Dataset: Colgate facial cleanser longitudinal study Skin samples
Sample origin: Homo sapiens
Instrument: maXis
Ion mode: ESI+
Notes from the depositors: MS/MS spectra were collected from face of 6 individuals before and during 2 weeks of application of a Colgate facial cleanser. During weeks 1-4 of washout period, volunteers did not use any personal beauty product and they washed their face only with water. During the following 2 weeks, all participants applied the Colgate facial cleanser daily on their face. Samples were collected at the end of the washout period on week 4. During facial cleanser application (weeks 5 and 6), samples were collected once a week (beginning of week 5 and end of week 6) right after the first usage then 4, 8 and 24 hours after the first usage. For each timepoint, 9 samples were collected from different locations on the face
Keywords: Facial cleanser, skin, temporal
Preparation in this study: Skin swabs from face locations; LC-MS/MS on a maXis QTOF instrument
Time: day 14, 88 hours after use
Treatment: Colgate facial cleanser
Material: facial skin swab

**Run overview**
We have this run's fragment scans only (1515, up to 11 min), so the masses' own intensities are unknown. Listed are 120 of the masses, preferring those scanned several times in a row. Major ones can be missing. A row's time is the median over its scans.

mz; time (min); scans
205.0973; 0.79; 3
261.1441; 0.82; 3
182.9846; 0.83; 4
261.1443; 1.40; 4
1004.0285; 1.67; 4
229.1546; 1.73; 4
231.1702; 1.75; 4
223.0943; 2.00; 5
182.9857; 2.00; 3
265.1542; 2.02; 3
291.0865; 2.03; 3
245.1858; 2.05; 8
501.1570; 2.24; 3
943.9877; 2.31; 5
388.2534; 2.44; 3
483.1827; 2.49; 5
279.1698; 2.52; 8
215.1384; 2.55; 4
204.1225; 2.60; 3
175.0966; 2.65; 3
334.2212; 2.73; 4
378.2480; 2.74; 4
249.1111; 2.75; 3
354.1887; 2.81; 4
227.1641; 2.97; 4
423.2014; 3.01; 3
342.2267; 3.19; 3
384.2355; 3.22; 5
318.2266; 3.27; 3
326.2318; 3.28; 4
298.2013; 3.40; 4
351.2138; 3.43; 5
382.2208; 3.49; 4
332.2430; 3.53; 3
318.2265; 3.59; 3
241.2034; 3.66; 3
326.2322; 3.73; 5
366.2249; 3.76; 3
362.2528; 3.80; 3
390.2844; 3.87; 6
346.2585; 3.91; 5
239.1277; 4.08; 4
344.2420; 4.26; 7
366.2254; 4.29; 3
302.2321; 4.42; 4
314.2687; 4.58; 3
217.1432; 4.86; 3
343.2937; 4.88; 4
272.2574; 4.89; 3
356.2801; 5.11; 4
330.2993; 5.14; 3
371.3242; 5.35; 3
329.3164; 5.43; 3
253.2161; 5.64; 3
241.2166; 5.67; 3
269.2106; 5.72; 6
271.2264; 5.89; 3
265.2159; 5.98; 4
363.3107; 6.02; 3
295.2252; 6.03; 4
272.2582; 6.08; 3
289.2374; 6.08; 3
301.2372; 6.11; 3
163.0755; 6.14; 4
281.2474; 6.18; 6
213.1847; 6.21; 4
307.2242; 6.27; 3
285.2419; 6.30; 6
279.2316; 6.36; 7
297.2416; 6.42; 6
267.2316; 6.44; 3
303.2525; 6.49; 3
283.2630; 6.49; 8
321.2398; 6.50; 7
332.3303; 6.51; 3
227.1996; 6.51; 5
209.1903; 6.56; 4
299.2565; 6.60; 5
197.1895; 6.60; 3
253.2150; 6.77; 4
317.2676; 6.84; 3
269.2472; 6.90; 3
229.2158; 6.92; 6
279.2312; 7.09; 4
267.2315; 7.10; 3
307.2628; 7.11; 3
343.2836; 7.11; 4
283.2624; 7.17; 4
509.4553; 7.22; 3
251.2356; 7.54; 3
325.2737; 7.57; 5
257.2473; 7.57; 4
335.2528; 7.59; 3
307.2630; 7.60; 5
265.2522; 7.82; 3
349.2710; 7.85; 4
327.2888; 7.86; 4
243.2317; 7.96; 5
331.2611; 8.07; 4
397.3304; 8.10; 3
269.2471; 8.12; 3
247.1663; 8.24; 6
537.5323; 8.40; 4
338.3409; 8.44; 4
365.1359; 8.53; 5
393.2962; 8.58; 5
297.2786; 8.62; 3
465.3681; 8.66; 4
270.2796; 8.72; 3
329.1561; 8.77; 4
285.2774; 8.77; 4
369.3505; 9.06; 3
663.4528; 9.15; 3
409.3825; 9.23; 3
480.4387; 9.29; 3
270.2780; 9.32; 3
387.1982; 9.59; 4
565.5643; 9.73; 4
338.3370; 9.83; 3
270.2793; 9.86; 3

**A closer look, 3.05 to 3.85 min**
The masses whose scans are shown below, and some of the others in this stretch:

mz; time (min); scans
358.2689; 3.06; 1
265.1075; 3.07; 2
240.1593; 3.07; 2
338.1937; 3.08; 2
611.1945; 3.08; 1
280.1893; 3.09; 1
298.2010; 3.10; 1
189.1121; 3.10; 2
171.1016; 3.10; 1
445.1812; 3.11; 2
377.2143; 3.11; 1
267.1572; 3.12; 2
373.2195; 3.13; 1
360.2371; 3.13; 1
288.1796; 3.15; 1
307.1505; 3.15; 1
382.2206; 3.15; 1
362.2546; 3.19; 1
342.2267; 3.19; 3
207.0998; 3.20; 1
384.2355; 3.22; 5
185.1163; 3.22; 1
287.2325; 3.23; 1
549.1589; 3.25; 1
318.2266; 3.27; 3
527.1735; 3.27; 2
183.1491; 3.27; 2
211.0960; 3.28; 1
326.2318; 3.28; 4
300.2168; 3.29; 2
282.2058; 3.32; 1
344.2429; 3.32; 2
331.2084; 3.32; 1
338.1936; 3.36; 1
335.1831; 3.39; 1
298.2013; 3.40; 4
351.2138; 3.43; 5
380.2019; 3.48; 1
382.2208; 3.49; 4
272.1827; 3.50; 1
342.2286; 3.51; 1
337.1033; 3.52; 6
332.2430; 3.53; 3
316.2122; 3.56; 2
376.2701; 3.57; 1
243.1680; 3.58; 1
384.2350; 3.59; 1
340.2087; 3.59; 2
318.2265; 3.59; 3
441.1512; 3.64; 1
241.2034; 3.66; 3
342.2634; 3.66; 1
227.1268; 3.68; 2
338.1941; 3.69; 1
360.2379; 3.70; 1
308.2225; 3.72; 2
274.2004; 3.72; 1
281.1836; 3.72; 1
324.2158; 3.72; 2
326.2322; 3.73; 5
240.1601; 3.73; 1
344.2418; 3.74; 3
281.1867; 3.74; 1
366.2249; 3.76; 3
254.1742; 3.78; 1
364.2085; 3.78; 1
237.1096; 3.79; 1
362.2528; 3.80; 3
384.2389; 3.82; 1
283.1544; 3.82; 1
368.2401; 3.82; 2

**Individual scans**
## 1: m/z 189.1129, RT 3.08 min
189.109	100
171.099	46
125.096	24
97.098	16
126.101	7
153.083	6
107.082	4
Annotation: Azelaic acid, C9H16O4, [M+H]+, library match (level 2). SMILES O=C(O)CCCCCCCC(=O)O. (Lipids and lipid-like molecules > Fatty Acyls).
Annotated peaks:
  125.096 = C8H13O+ loss of CH2O2 + H2O

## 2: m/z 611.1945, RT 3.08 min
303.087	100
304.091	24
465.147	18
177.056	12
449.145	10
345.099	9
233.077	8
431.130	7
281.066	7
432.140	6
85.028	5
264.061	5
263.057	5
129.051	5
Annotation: Tentative: Hesperidin (C28H34O15, [M+H]+), COc1ccc(C2CC(=O)c3c(O)cc(OC4OC(COC5OC(C)C(O)C(O)C5O)C(O)C(O)C4O)cc3O2)cc1O, or a close isomer. The isomer Neohesperidin (COc1ccc(C2CC(=O)c3c(O)cc(OC4OC(CO)C(O)C(O)C4OC4OC(C)C(O)C(O)C4O)cc3O2)cc1O) fits about as well. Class: Phenylpropanoids and polyketides / Flavonoids.
Annotated peaks:
  449.145 = C22H25O10+
  431.130 = C22H23O9+
  345.099 = C18H17O7+
  303.087 = C16H15O6+
  85.028 = C4H5O2+

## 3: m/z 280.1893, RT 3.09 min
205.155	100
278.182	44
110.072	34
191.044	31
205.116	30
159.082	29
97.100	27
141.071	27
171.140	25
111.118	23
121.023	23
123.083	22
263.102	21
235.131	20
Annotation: Losses from the precursor: C2H7N to 235.131. Fragments with one fitting formula: 97.100 C7H13+. No formula scored well. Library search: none.

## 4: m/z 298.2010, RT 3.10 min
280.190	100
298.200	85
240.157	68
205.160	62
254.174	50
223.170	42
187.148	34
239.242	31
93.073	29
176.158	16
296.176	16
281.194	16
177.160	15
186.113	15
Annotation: Ion formula C16H28NO4+; adduct and structure open. (p = 0.99).
Candidates for C16H27NO4 [M+H]+, with the chance of each:
  penicillenol A2, CCCCCCC(C)C(O)=C1C(=O)C(C(C)O)N(C)C1=O, p=0.15
  something else, p=0.85
Annotated peaks:
  298.200 = C16H28NO4+ (precursor)
  280.190 = C16H26NO3+ loss of H2O
  254.174 = C14H24NO3+ loss of C2H4O
  223.170 = C14H23O2+ loss of C2H5NO2
  205.160 = C14H21O+ loss of C2H7NO3
  187.148 = C14H19+
  186.113 = C9H16NO3+

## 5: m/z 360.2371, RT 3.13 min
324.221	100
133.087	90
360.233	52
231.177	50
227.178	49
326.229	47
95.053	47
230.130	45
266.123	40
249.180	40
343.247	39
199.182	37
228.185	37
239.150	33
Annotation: No formula scored well. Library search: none.

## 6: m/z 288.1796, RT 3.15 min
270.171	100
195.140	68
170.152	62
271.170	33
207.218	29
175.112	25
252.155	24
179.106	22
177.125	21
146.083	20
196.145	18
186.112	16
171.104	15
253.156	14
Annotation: Tentative composition C14H26NO5+.

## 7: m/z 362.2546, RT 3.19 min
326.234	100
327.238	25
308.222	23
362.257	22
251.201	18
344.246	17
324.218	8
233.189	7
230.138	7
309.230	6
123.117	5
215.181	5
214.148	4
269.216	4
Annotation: C18H36NO6+; most likely C18H35NO6 as [M+H]+. No structure assigned. (p = 0.97). Likely class: Carboxylic acids and derivatives.
Candidates for C18H35NO6 [M+H]+, with the chance of each:
  O=C(O)CNC(=O)CCCCCCCC(O)C(O)CCCCCCO (in silico), p=0.17
  something else, p=0.83
Annotated peaks:
  362.257 = C18H36NO6+ (precursor)
  326.234 = C18H32NO4+ loss of 2 H2O
  308.222 = C18H30NO3+ loss of 3 H2O
  251.201 = C16H27O2+
  233.189 = C16H25O+
  230.138 = C11H20NO4+
  215.181 = C16H23+
  123.117 = C9H15+

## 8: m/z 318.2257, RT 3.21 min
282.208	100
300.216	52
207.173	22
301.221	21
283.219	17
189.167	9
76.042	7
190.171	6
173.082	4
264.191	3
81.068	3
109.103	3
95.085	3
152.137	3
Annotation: C16H32NO5+; most likely C16H31NO5 as [M+H]+. No structure assigned. (p = 0.93). Likely class: Carboxylic acids and derivatives.
Annotated peaks:
  300.216 = C16H30NO4+ loss of H2O
  282.208 = C16H28NO3+ loss of 2 H2O
  207.173 = C14H23O+

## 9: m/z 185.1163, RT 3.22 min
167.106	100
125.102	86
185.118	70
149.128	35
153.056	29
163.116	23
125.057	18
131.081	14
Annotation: C10H17O3+; most likely C10H16O3 as [M+H]+. No structure assigned.

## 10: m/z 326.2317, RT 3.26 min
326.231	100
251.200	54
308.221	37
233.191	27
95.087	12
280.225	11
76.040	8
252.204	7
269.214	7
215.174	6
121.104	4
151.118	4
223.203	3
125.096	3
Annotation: Ion formula C18H32NO4+; adduct and structure open. (p = 1.00). Likely class: Carboxylic acids and derivatives.
Annotated peaks:
  326.231 = C18H32NO4+ (precursor)
  308.221 = C18H30NO3+ loss of H2O
  280.225 = C17H30NO2+ loss of CH2O2
  251.200 = C16H27O2+ loss of C2H5NO2
  233.191 = C16H25O+ loss of C2H7NO3
  125.096 = C8H13O+
  76.040 = C2H6NO2+

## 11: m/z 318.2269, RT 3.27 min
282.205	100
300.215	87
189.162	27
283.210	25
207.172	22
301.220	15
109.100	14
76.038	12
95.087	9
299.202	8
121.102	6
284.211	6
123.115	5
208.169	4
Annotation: C16H32NO5+; most likely C16H31NO5 as [M+H]+. No structure assigned. (p = 0.96). Likely class: Carboxylic acids and derivatives.
Annotated peaks:
  300.215 = C16H30NO4+ loss of H2O
  282.205 = C16H28NO3+ loss of 2 H2O
  208.169 = C13H22NO+
  189.162 = C14H21+
  121.102 = C9H13+
  109.100 = C8H13+
  76.038 = C2H6NO2+

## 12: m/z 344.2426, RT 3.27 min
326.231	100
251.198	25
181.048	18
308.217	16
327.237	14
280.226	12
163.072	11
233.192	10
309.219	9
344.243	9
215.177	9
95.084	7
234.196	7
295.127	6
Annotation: Ion formula C18H34NO5+; adduct and structure open. (p = 0.96).
Annotated peaks:
  344.243 = C18H34NO5+ (precursor)
  326.231 = C18H32NO4+ loss of H2O
  280.226 = C17H30NO2+ loss of CH2O2 + H2O
  251.198 = C16H27O2+ loss of C2H7NO3
  181.048 = C9H9O4+
  95.084 = C7H11+

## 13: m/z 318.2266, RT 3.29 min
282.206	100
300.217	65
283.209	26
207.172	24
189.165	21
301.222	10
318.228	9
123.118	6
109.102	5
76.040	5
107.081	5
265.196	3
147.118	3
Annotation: C16H32NO5+; most likely C16H31NO5 as [M+H]+. No structure assigned. (p = 0.96). Likely class: Carboxylic acids and derivatives.
Annotated peaks:
  318.228 = C16H32NO5+ (precursor)
  300.217 = C16H30NO4+ loss of H2O
  282.206 = C16H28NO3+ loss of 2 H2O
  189.165 = C14H21+
  123.118 = C9H15+
  109.102 = C8H13+
  76.040 = C2H6NO2+

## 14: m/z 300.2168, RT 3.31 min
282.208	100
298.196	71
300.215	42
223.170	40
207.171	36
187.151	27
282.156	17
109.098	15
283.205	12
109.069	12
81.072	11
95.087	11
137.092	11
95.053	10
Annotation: Comes out with scan 8, and together they fit one molecule, C16H31NO5, as [M+H]+ there and [M+H-H2O]+ here. So this ion is probably C16H30NO4+.

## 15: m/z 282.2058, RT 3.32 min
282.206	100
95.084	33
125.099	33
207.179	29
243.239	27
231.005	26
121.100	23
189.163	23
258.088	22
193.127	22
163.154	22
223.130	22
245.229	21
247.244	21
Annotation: Tentative composition C16H28NO3+. Much of the strong signal is not assigned to this ion.

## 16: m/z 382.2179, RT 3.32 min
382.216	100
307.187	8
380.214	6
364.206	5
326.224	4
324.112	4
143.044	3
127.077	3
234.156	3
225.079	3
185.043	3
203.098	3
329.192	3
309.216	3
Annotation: Losses from the precursor: H2O to 364.206, C2H5NO2 to 307.187. Fragments with one fitting formula: 143.044 C5H7N2O3+. No formula scored well. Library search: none.

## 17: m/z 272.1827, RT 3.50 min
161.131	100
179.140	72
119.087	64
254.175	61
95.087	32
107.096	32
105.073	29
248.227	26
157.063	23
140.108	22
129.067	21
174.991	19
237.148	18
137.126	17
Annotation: No formula scored well. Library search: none.

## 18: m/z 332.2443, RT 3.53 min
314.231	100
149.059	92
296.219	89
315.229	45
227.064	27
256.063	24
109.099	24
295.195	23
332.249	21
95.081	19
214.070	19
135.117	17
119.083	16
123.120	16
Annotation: Tentative composition C17H34NO5+.

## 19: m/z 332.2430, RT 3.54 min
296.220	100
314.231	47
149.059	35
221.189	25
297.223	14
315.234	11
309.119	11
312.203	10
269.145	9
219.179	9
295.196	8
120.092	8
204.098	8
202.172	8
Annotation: C17H34NO5+; most likely C17H33NO5 as [M+H]+. No structure assigned. (p = 0.76).
Annotated peaks:
  314.231 = C17H32NO4+ loss of H2O
  296.220 = C17H30NO3+ loss of 2 H2O
  221.189 = C15H25O+
  149.059 = C9H9O2+

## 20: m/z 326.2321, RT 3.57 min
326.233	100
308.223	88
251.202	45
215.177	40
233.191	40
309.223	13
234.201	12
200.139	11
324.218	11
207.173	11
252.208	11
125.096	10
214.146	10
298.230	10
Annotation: Ion formula C18H32NO4+; adduct and structure open. (p = 0.98).
Annotated peaks:
  326.233 = C18H32NO4+ (precursor)
  308.223 = C18H30NO3+ loss of H2O
  251.202 = C16H27O2+ loss of C2H5NO2
  233.191 = C16H25O+ loss of C2H7NO3
  215.177 = C16H23+
  207.173 = C14H23O+
  125.096 = C8H13O+

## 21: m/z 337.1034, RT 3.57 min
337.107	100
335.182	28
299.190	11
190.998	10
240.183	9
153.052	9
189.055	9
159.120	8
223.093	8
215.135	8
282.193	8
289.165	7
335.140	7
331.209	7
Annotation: Ion formula C18H18NaO5+; adduct and structure open. Another ion of the same compound would help confirm this.

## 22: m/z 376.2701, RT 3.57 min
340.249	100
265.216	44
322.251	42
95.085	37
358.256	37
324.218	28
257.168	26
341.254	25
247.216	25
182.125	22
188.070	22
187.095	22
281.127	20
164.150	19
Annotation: Tentative composition C19H38NO6+.

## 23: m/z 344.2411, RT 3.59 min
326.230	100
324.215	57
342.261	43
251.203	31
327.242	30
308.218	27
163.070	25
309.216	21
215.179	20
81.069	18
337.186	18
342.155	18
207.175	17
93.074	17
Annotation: Losses from the precursor: H2O to 326.230. No formula scored well. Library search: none.

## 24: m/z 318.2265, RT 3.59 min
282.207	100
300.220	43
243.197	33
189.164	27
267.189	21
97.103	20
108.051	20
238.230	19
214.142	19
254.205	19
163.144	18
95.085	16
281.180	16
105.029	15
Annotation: Tentative composition C16H32NO5+.

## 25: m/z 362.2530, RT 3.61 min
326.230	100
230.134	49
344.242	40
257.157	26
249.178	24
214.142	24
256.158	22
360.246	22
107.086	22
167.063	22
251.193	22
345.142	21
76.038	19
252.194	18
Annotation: Tentative composition C18H36NO6+. Much of the strong signal is not assigned to this ion.

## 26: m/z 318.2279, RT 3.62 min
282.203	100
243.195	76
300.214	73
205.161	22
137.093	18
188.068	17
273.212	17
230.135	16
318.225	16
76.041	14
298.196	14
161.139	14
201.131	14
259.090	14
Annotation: Tentative composition C16H32NO5+. This scan alone may not settle the call.

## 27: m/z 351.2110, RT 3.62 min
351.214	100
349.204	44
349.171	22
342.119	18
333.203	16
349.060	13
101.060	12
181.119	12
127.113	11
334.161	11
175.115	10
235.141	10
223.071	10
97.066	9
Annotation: Fragments with one fitting formula: 127.113 C8H15O+, 97.066 C6H9O+. No formula scored well. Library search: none.

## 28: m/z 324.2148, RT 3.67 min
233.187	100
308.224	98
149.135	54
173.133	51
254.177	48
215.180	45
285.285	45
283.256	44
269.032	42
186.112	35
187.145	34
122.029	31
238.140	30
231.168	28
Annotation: Tentative composition C18H30NO4+. This scan alone may not settle the call. Much of the strong signal is not assigned to this ion.

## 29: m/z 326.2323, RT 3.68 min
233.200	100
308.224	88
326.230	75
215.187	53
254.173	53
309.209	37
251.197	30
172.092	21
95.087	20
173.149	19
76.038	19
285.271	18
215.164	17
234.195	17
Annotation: Ion formula C18H32NO4+; adduct and structure open. (p = 0.92).
Annotated peaks:
  326.230 = C18H32NO4+ (precursor)
  308.224 = C18H30NO3+ loss of H2O
  254.173 = C14H24NO3+ loss of C4H8O
  215.164 = C12H23O3+
  76.038 = C2H6NO2+

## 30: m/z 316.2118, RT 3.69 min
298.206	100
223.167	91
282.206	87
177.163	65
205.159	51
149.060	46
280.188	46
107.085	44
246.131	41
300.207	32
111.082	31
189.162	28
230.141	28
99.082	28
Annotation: Tentative composition C16H30NO5+. This scan alone may not settle the call.

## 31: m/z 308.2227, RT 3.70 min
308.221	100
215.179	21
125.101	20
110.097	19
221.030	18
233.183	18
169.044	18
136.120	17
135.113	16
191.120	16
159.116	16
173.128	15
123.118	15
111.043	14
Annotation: Ion formula C18H30NO3+; adduct and structure open. This scan alone may not settle the call. Much of the strong signal is not assigned to this ion.

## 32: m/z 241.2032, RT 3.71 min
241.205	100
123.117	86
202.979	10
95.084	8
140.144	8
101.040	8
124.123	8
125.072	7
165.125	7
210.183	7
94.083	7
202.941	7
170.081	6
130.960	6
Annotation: Fragments with one fitting formula: 140.144 C9H18N+, 125.072 C6H9N2O+. Tentative formulas, best first: C12H25N4O+ 0.09. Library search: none.

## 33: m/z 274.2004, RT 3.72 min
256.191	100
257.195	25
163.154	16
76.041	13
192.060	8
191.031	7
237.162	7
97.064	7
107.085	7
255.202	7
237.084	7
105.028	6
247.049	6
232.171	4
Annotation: C14H28NO4+; most likely C14H27NO4 as [M+H]+. No structure assigned. (p = 0.80).
Annotated peaks:
  256.191 = C14H26NO3+ loss of H2O
  107.085 = C8H11+
  97.064 = C6H9O+

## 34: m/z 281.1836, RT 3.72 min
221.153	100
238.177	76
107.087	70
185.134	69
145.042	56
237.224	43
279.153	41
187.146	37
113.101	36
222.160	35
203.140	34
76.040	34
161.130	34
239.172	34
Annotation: Losses from the precursor: C2H2O to 239.172, HNCO to 238.177. Fragments with one fitting formula: 76.040 C2H6NO2+. No formula scored well. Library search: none.

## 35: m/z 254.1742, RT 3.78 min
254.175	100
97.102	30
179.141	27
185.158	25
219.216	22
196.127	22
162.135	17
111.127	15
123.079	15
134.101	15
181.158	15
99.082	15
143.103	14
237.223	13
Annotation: Tentative composition C14H24NO3+. Much of the strong signal is not assigned to this ion.

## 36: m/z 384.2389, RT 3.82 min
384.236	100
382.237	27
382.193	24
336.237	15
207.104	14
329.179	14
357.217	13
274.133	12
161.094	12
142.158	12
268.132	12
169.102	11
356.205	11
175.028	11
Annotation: Losses from the precursor: CH4S to 336.237. Fragments with one fitting formula: 169.102 C13H13+, 142.158 C9H20N+. No formula scored well. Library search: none.

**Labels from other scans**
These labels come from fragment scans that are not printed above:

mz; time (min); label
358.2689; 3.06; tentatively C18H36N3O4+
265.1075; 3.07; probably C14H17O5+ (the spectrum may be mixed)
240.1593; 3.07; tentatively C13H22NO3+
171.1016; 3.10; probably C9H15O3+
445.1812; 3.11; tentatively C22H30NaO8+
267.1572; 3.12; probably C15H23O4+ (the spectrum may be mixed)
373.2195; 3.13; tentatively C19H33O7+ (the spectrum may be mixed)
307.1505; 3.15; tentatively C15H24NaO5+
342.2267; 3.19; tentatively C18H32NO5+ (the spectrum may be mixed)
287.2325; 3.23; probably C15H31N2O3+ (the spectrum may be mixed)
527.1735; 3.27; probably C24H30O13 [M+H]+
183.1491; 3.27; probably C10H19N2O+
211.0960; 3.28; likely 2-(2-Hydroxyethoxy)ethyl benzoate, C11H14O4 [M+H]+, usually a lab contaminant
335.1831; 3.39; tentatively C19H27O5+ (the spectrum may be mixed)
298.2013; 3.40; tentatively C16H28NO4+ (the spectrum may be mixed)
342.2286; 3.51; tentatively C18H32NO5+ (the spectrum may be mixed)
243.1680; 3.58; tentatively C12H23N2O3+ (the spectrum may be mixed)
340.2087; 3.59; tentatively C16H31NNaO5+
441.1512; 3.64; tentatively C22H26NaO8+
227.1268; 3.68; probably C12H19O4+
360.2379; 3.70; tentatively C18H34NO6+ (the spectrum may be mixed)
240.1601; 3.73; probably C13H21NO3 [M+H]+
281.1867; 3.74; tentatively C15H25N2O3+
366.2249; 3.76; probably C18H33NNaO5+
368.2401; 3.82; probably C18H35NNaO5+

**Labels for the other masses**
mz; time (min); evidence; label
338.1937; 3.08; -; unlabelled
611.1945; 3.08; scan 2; tentatively Hesperidin or an isomer, C28H34O15 [M+H]+
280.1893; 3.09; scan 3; unlabelled
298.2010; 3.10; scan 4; C16H28NO4+
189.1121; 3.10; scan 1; putatively Azelaic acid, C9H16O4 [M+H]+
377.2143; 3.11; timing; probably [2M+H]+ of the molecule that gives 189.1121 (putatively Azelaic acid)
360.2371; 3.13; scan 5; unlabelled
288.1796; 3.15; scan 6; tentatively C14H26NO5+
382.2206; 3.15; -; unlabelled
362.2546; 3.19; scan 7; probably C18H35NO6 [M+H]+
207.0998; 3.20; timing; probably [M+Na]+ of the molecule that gives 185.1163 (C10H16O3)
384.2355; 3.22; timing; probably [M+Na]+ of the molecule that gives 362.2546 (C18H35NO6)
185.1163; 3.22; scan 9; probably C10H16O3 [M+H]+
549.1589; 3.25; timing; probably [M+Na]+ of the molecule that gives 527.1735 (C24H30O13)
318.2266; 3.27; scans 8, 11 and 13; probably C16H31NO5 [M+H]+
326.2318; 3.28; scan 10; C18H32NO4+
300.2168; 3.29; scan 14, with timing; probably [M+H-H2O]+ of the molecule that gives 318.2266 (C16H31NO5)
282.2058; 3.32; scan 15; tentatively C16H28NO3+ (the spectrum may be mixed)
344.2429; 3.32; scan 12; C18H34NO5+
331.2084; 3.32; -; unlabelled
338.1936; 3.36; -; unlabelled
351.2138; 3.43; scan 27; unlabelled
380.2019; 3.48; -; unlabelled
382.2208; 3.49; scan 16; unlabelled
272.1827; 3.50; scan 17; unlabelled
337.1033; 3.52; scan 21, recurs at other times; probably C18H18NaO5+ (perhaps background, or a peak's tail)
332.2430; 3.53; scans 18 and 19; probably C17H33NO5 [M+H]+
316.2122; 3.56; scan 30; tentatively C16H30NO5+
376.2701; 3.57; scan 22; tentatively C19H38NO6+
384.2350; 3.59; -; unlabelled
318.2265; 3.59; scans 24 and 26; tentatively C16H32NO5+
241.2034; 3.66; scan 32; unlabelled
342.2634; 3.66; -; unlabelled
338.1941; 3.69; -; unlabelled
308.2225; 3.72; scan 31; probably C18H30NO3+ (the spectrum may be mixed)
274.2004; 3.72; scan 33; probably C14H27NO4 [M+H]+
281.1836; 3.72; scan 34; unlabelled
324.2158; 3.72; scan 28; tentatively C18H30NO4+ (the spectrum may be mixed)
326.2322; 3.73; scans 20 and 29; C18H32NO4+
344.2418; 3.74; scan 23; unlabelled
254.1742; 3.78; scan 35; tentatively C14H24NO3+ (the spectrum may be mixed)
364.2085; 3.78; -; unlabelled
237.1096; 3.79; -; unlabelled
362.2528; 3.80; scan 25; tentatively C18H36NO6+ (the spectrum may be mixed)
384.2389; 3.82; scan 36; unlabelled
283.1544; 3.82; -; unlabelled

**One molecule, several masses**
- At 3.10 min, 2 masses probably come from one molecule, putatively Azelaic acid (C9H16O4): 189.1121 [M+H]+ and 377.2143 [2M+H]+.
- At 3.19 min, 2 masses probably come from one molecule, C18H35NO6: 362.2546 [M+H]+ and 384.2355 [M+Na]+.
- At 3.22 min, 2 masses probably come from one molecule, C10H16O3: 185.1163 [M+H]+ and 207.0998 [M+Na]+.
- At 3.27 min, 2 masses probably come from one molecule, C16H31NO5: 318.2266 [M+H]+ and 300.2168 [M+H-H2O]+.
- At 3.27 min, 2 masses probably come from one molecule, C24H30O13: 527.1735 [M+H]+ and 549.1589 [M+Na]+.